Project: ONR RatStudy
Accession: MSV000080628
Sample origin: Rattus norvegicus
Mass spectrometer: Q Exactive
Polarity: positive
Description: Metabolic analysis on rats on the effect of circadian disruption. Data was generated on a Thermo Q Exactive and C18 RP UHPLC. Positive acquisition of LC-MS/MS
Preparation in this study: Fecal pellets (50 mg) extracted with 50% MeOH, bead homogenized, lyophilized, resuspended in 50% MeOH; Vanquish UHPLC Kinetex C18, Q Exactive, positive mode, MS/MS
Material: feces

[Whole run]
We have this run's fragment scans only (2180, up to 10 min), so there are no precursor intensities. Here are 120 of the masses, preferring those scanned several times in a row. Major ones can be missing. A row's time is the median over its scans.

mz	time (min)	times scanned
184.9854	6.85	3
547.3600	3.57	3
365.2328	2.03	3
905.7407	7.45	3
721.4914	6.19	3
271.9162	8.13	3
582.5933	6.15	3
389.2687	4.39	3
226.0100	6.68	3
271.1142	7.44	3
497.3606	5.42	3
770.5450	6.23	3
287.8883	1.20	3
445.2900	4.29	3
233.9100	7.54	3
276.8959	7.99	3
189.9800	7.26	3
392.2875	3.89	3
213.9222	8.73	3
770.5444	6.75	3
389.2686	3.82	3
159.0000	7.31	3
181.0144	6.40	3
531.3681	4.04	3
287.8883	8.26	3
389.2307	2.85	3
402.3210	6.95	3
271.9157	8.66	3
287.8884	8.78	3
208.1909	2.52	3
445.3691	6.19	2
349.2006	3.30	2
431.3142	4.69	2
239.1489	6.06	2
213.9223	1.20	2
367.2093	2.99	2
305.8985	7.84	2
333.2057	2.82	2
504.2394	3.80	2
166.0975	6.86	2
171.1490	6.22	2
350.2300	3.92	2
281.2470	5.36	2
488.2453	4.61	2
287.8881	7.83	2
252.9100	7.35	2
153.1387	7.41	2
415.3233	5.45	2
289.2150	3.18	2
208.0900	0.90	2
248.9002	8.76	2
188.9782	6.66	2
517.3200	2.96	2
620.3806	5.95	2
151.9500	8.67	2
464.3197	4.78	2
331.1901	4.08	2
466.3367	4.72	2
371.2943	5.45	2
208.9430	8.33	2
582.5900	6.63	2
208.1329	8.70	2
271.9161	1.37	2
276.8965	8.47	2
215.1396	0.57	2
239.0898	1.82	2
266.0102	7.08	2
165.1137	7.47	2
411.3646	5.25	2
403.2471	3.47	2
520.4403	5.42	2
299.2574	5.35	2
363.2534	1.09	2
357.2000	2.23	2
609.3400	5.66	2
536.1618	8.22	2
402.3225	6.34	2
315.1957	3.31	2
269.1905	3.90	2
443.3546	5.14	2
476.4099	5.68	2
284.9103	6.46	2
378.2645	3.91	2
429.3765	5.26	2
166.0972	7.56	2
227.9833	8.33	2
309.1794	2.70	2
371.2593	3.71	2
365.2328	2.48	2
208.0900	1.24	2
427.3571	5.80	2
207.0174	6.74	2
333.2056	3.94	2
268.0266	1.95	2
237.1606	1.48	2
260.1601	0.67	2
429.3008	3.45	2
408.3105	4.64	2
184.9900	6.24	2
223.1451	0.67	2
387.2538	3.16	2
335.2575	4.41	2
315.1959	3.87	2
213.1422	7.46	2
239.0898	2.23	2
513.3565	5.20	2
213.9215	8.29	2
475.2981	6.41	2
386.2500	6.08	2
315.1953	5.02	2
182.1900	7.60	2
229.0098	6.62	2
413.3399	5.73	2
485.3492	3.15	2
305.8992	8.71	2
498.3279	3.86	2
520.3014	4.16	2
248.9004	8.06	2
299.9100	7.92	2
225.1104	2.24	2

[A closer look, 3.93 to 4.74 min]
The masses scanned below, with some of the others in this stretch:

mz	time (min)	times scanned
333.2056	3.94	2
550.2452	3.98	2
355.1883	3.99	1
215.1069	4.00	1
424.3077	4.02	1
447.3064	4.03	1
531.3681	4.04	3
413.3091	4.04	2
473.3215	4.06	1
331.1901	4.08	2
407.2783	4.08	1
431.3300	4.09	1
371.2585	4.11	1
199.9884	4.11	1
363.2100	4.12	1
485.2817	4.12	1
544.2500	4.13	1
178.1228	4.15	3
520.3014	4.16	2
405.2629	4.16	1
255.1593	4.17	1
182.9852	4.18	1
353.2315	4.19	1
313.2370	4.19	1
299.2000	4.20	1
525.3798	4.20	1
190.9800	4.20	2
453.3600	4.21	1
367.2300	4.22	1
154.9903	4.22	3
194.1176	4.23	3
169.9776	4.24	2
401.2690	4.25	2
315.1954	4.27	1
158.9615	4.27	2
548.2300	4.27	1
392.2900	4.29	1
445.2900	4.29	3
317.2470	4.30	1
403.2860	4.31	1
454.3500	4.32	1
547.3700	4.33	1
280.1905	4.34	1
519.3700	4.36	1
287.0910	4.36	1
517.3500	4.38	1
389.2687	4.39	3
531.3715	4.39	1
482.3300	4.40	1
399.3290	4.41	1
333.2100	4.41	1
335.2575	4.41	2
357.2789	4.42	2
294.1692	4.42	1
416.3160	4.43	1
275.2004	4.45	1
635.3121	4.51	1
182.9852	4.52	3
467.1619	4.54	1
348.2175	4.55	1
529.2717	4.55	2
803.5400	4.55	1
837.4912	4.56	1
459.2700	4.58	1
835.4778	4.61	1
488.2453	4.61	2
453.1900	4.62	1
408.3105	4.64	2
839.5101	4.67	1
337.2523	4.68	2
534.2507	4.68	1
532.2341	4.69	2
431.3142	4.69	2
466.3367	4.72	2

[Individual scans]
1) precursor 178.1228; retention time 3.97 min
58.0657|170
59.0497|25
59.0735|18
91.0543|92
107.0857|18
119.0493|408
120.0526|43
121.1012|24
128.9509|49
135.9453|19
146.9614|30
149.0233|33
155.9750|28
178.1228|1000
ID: Tentatively trimethyl(phenacyl)azanium, C[N+](C)(C)CC(=O)c1ccccc1 (C11H16NO, [M]+). Estimated probability 0.61.
Assigned peaks: m/z 178.1228 C11H16NO+ (precursor); m/z 121.1012 C9H13+; m/z 119.0493 C8H7O+; m/z 107.0857 C8H11+; m/z 91.0543 C7H7+; m/z 59.0497 C3H7O+; m/z 58.0657 C3H8N+
Chance of each structure for C11H16NO [M]+: 61% trimethyl(phenacyl)azanium, C[N+](C)(C)CC(=O)c1ccccc1; 39% something else

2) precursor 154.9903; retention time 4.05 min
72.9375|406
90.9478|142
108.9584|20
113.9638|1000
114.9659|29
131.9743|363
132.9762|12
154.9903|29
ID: Reads as inorganic or metal-containing ion. Estimated probability 0.80.

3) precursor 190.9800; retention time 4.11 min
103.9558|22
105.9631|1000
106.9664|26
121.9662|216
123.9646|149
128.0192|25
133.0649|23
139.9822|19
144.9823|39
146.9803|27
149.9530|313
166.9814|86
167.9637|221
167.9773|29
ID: Reads as inorganic or metal-containing ion. Estimated probability 0.80.

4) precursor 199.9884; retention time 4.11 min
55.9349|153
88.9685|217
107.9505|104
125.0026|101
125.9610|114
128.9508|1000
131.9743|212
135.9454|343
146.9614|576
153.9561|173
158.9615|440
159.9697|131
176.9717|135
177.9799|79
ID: Reads as inorganic or metal-containing ion. Estimated probability 0.80.

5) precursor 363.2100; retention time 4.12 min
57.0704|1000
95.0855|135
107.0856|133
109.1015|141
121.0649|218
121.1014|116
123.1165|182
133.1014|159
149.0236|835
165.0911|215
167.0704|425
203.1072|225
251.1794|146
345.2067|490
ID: Ion formula probably C22H32ClO2+. Estimated probability 0.56.
Assigned peaks: m/z 251.1794 C19H23+; m/z 203.1072 C13H15O2+; m/z 165.0911 C10H13O2+; m/z 133.1014 C10H13+; m/z 123.1165 C9H15+; m/z 121.1014 C9H13+; m/z 121.0649 C8H9O+; m/z 109.1015 C8H13+; m/z 107.0856 C8H11+; m/z 95.0855 C7H11+; m/z 57.0704 C4H9+
Chance of each structure for C22H31ClO2 [M+H]+: 42% Clometerone, CC(=O)C1C(C)CC2C3CC(Cl)C4=CC(=O)CCC4(C)C3CCC21C; 58% something else

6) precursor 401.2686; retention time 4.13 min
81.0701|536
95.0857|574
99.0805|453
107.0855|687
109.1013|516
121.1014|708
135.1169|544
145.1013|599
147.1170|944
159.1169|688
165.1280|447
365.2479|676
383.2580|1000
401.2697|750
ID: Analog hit: Bufalin | CC12CCC(O)CC1CCC1C2CCC2(C)C(c3ccc(=O)oc3)CCC12O | [M+H]+ | delta +14.0157 | +CH2. Formula C25H36O4, [M+H]+. Treat the relationship as a lead only.
Assigned peaks: m/z 401.2697 C25H37O4+ (precursor); m/z 383.2580 C25H35O3+; m/z 365.2479 C25H33O2+; m/z 159.1169 C12H15+; m/z 147.1170 C11H15+; m/z 145.1013 C11H13+; m/z 135.1169 C10H15+; m/z 121.1014 C9H13+; m/z 109.1013 C8H13+; m/z 107.0855 C8H11+; m/z 95.0857 C7H11+; m/z 81.0701 C6H9+

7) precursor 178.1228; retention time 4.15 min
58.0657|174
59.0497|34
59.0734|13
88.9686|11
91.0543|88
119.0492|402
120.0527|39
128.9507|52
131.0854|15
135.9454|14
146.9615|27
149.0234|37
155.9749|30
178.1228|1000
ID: Tentatively trimethyl(phenacyl)azanium, C[N+](C)(C)CC(=O)c1ccccc1 (C11H16NO, [M]+). Estimated probability 0.62.
Assigned peaks: m/z 178.1228 C11H16NO+ (precursor); m/z 119.0492 C8H7O+; m/z 91.0543 C7H7+; m/z 59.0497 C3H7O+; m/z 58.0657 C3H8N+
Chance of each structure for C11H16NO [M]+: 62% trimethyl(phenacyl)azanium, C[N+](C)(C)CC(=O)c1ccccc1; 38% something else

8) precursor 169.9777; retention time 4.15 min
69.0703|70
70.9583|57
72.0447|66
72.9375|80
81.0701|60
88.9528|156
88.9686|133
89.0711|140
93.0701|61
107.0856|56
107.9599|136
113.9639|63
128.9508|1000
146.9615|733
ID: Reads as metal adduct ion. Estimated probability 0.53.

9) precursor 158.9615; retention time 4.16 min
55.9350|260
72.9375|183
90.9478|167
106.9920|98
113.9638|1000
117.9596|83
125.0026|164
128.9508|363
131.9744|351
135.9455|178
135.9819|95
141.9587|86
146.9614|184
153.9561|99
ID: Reads as salt cluster ion. Estimated probability 0.80.

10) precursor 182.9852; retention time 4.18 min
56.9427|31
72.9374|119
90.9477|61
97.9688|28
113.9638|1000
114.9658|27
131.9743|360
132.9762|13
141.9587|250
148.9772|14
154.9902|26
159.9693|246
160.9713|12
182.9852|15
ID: Reads as inorganic or metal-containing ion. Estimated probability 0.80.

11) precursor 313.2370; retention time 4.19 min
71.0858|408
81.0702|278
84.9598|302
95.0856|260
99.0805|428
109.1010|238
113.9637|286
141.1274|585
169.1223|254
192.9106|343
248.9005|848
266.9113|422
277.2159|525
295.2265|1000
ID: Ion formula probably C18H33O4+. Estimated probability 0.72.
Assigned peaks: m/z 295.2265 C18H31O3+; m/z 277.2159 C18H29O2+; m/z 169.1223 C10H17O2+; m/z 141.1274 C9H17O+; m/z 109.1010 C8H13+; m/z 99.0805 C6H11O+; m/z 95.0856 C7H11+; m/z 81.0702 C6H9+; m/z 71.0858 C5H11+
Chance of each structure for C18H32O4 [M+H]+: 9% CCCCCC(=O)CCCC(=O)CCCCCCCC(=O)O (in silico); 91% something else

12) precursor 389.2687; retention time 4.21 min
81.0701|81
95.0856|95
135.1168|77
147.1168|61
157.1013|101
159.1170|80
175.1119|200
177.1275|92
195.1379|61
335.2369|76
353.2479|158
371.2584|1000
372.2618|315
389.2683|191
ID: Tentatively 3,6-Diketocholanic acid, CC(CCC(=O)O)C1CCC2C3CC(=O)C4CC(=O)CCC4(C)C3CCC12C or a related isomer (C24H36O4, [M+H]+). Estimated probability 0.56. Likely class: Steroids and steroid derivatives.
Assigned peaks: m/z 389.2683 C24H37O4+ (precursor); m/z 371.2584 C24H35O3+; m/z 353.2479 C24H33O2+; m/z 335.2369 C24H31O+; m/z 195.1379 C12H19O2+; m/z 177.1275 C12H17O+; m/z 175.1119 C12H15O+; m/z 159.1170 C12H15+; m/z 157.1013 C12H13+; m/z 147.1168 C11H15+; m/z 135.1168 C10H15+; m/z 95.0856 C7H11+; m/z 81.0701 C6H9+
Chance of each structure for C24H36O4 [M+H]+: 18% 3,6-Diketocholanic acid, CC(CCC(=O)O)C1CCC2C3CC(=O)C4CC(=O)CCC4(C)C3CCC12C; 16% 3beta-Hydroxy-7-oxochol-5-en-24-oic Acid, CC(CCC(=O)O)C1CCC2C3C(=O)C=C4CC(O)CCC4(C)C3CCC12C; 6% 3beta-Hydroxy-11-oxo-5beta-chol-8-en-24-oic Acid, CC(CCC(=O)O)C1CCC2C3=C(C(=O)CC21C)C1(C)CCC(O)CC1CC3; 60% something else

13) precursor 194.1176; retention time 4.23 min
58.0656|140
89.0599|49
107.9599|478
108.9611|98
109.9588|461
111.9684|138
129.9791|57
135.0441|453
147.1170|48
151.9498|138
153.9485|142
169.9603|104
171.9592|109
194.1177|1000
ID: Likely formula C11H15NO2 ([M+H]+, ion C11H16NO2+).

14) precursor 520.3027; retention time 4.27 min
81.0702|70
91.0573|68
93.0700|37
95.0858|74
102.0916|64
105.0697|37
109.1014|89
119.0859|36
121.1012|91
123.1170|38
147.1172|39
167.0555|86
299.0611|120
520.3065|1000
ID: Ion formula probably C27H47KNO6+. This ion alone may not settle the call. Estimated probability 0.66.
Assigned peaks: m/z 520.3065 C27H47KNO6+ (precursor); m/z 167.0555 C5H11O6+; m/z 147.1172 C11H15+; m/z 123.1170 C9H15+; m/z 121.1012 C9H13+; m/z 119.0859 C9H11+; m/z 109.1014 C8H13+; m/z 105.0697 C8H9+; m/z 102.0916 C5H12NO+; m/z 95.0858 C7H11+; m/z 93.0700 C7H9+; m/z 81.0702 C6H9+

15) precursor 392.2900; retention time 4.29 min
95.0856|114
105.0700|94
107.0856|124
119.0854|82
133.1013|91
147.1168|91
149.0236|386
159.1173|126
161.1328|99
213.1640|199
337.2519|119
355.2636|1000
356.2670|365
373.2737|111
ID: Ion formula probably C24H39O4+. The selected precursor is its M+1 isotope peak. Estimated probability 0.51.

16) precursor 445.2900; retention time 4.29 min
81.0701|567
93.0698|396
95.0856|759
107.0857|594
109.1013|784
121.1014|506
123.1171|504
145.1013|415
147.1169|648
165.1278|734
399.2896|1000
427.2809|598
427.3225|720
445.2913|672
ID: Mass differences fit H2O to 427.2809. Low-mass fragments fit 147.1169 C11H15+, 145.1013 C11H13+, 123.1171 C9H15+, 121.1014 C9H13+, 109.1013 C8H13+, 107.0857 C8H11+, 95.0856 C7H11+, 93.0698 C7H9+, 81.0701 C6H9+. Formula candidates: C25H42NaO5+ 0.12. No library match. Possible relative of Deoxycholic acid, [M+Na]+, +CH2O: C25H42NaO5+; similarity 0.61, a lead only.

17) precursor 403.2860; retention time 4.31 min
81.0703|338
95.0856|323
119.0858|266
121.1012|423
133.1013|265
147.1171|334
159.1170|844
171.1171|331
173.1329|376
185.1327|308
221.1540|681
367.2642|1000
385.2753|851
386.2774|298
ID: The ion is C25H39O4+. A better scan would help confirm this. Estimated probability 0.93.
Assigned peaks: m/z 385.2753 C25H37O3+; m/z 367.2642 C25H35O2+; m/z 221.1540 C14H21O2+; m/z 185.1327 C14H17+; m/z 173.1329 C13H17+; m/z 171.1171 C13H15+; m/z 159.1170 C12H15+; m/z 147.1171 C11H15+; m/z 133.1013 C10H13+; m/z 121.1012 C9H13+; m/z 119.0858 C9H11+; m/z 95.0856 C7H11+; m/z 81.0703 C6H9+

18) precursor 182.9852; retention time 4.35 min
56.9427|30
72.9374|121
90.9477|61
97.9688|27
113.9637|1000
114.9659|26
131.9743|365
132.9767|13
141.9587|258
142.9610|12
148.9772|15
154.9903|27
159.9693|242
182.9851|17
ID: Reads as inorganic or metal-containing ion. Estimated probability 0.80.

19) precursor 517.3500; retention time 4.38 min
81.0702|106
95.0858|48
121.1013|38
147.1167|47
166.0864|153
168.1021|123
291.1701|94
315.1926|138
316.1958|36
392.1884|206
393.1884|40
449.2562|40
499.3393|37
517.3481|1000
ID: The ion is C29H50NaO6+. A better scan would help confirm this.

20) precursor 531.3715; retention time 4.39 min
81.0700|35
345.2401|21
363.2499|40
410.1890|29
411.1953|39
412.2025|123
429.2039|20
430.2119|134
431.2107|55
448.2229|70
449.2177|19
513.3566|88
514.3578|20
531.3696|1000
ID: Low-mass fragments fit 81.0700 C6H9+. No confident formula. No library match.

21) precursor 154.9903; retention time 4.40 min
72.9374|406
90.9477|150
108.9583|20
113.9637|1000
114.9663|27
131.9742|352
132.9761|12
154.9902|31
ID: Reads as inorganic or metal-containing ion. Estimated probability 0.80.

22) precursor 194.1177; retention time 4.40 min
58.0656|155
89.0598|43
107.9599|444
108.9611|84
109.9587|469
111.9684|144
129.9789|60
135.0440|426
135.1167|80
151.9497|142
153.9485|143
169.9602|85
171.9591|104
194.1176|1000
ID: Likely formula C11H15NO2 ([M+H]+, ion C11H16NO2+).

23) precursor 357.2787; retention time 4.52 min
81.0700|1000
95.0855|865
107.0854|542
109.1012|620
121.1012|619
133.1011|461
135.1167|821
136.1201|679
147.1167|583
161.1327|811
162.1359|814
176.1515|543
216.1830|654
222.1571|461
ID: The ion is C24H37O2+. Estimated probability 0.99. Likely class: Steroids and steroid derivatives.
Assigned peaks: m/z 161.1327 C12H17+; m/z 147.1167 C11H15+; m/z 135.1167 C10H15+; m/z 133.1011 C10H13+; m/z 121.1012 C9H13+; m/z 109.1012 C8H13+; m/z 107.0854 C8H11+; m/z 95.0855 C7H11+; m/z 81.0700 C6H9+

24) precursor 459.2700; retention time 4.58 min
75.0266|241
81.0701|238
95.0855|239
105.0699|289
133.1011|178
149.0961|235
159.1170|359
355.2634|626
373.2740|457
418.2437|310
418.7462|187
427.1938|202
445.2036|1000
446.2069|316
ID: Ion formula probably C25H40NaO6+. This ion alone may not settle the call. Estimated probability 0.71.
Assigned peaks: m/z 159.1170 C12H15+; m/z 149.0961 C10H13O+; m/z 133.1011 C10H13+; m/z 105.0699 C8H9+; m/z 95.0855 C7H11+; m/z 81.0701 C6H9+

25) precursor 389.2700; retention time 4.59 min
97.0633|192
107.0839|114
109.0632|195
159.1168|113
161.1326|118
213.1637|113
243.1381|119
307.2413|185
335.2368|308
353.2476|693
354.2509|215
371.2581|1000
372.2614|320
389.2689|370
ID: The ion is C24H37O4+. Estimated probability 0.97. Likely class: Steroids and steroid derivatives. A better scan would help confirm this.
Assigned peaks: m/z 389.2689 C24H37O4+ (precursor); m/z 371.2581 C24H35O3+; m/z 353.2476 C24H33O2+; m/z 335.2368 C24H31O+; m/z 307.2413 C23H31+; m/z 243.1381 C16H19O2+; m/z 213.1637 C16H21+; m/z 161.1326 C12H17+; m/z 159.1168 C12H15+
Chance of each structure: 25% 9(11),(5beta)-Cholenic acid-3alpha-ol-12-one, CC(CCC(=O)O)C1CCC2C3CCC4CC(O)CCC4(C)C3=CC(=O)C12C as [M+H]+; 10% 3-alpha-7-beta-12-keto, CC(CCC(=O)O)C1CCC2C3C(O)CC4CC(O)CCC4(C)C3CC(=O)C12C as [M+H-H2O]+; 6% 7,12-Dioxo-5beta-cholan-24-oic acid, CC(CCC(=O)O)C1CCC2C3C(=O)CC4CCCCC4(C)C3CC(=O)C12C as [M+H]+; 59% something else

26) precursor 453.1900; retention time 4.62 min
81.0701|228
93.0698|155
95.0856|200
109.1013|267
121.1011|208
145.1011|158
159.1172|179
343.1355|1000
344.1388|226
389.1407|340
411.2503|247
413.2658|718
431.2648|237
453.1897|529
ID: Ion formula probably C24H30NaO7+. This ion alone may not settle the call. Estimated probability 0.72.
Assigned peaks: m/z 453.1897 C24H30NaO7+ (precursor); m/z 343.1355 C23H19O3+; m/z 159.1172 C12H15+; m/z 145.1011 C11H13+; m/z 121.1011 C9H13+; m/z 109.1013 C8H13+; m/z 95.0856 C7H11+; m/z 93.0698 C7H9+; m/z 81.0701 C6H9+

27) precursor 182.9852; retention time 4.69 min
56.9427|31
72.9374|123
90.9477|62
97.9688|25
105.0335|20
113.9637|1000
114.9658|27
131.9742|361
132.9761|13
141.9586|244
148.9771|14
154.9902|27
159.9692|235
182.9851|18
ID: Reads as inorganic or metal-containing ion. Estimated probability 0.80.

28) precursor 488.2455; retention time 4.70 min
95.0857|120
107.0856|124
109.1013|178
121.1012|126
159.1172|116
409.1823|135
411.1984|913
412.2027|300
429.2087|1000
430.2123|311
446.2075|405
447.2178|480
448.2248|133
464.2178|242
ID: Low-mass fragments fit 159.1172 C12H15+, 121.1012 C9H13+, 109.1013 C8H13+, 107.0856 C8H11+, 95.0857 C7H11+. Formula candidates: C30H34NO5+ 0.41. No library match.

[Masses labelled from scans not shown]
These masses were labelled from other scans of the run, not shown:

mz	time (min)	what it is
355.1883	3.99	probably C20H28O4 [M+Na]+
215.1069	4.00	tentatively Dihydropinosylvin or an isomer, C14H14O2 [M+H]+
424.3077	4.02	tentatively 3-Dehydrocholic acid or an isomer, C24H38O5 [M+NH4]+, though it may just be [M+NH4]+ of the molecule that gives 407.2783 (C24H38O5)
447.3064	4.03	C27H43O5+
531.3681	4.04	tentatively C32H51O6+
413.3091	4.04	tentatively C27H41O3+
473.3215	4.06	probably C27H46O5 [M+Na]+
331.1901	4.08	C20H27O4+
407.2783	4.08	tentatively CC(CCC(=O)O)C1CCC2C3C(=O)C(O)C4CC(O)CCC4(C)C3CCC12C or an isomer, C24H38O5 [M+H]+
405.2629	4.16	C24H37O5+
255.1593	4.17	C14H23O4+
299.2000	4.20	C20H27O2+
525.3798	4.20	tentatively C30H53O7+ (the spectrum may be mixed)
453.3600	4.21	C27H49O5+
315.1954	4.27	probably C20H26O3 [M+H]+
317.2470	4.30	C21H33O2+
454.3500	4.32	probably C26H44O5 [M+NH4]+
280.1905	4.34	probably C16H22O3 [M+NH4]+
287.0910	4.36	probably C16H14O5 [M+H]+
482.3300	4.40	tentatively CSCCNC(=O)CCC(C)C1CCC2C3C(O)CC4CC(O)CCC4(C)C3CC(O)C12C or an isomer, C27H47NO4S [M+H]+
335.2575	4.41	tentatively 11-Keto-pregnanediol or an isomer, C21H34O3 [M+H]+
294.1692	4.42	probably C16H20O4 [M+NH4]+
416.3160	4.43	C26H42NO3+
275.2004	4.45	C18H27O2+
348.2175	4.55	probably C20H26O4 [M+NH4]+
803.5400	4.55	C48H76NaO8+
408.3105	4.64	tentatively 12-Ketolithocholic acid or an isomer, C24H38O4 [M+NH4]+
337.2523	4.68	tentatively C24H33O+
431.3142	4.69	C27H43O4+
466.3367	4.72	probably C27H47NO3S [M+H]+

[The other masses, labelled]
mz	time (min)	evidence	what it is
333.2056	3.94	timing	probably [M+H]+ of the molecule that gives 355.1883 (C20H28O4)
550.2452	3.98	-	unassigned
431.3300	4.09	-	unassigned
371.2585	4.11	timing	probably [M+H-2H2O]+ of the molecule that gives 407.2783 (C24H38O5)
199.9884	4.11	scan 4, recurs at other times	probably an inorganic or metal-containing ion (perhaps background, or a peak's tail)
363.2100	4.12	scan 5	tentatively C22H32ClO2+
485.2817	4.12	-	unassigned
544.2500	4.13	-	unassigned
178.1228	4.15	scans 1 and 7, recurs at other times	tentatively trimethyl(phenacyl)azanium, C11H16NO [M]+ (perhaps background, or a peak's tail)
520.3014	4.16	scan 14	tentatively C27H47KNO6+
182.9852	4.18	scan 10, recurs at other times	probably an inorganic or metal-containing ion (perhaps background, or a peak's tail)
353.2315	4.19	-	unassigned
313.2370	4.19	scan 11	tentatively C18H33O4+
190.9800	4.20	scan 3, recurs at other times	probably an inorganic or metal-containing ion (perhaps background, or a peak's tail)
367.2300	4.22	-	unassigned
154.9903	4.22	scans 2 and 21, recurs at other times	probably an inorganic or metal-containing ion (perhaps background, or a peak's tail)
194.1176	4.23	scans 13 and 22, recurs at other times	probably C11H15NO2 [M+H]+ (perhaps background, or a peak's tail)
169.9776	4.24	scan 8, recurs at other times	probably a metal adduct ion (perhaps background, or a peak's tail)
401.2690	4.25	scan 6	probably C25H36O4 [M+H]+
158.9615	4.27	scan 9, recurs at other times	probably a salt cluster ion (perhaps background, or a peak's tail)
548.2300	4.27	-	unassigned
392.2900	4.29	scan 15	perhaps an isotope peak of C24H39O4+
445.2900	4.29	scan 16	unassigned
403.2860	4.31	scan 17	probably C25H39O4+
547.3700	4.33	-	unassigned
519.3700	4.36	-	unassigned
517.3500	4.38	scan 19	probably C29H50NaO6+
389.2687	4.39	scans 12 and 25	tentatively 3,6-Diketocholanic acid or an isomer, C24H36O4 [M+H]+
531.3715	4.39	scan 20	unassigned
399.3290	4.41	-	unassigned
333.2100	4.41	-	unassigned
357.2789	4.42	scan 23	C24H37O2+
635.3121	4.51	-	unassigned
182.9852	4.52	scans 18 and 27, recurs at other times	probably an inorganic or metal-containing ion (perhaps background, or a peak's tail)
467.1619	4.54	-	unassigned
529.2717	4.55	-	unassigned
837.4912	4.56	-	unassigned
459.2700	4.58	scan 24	tentatively C25H40NaO6+
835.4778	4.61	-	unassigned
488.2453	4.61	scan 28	unassigned
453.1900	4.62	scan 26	tentatively C24H30NaO7+
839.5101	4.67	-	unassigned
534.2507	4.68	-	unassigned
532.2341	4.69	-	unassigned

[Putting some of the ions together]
- At 3.99 min, 2 masses probably come from one molecule, C20H28O4: 355.1883 [M+Na]+ and 333.2056 [M+H]+.
- At 4.08 min, 2 masses probably come from one molecule, tentatively CC(CCC(=O)O)C1CCC2C3C(=O)C(O)C4CC(O)CCC4(C)C3CCC12C or an isomer (C24H38O5): 407.2783 [M+H]+ and 371.2585 [M+H-2H2O]+.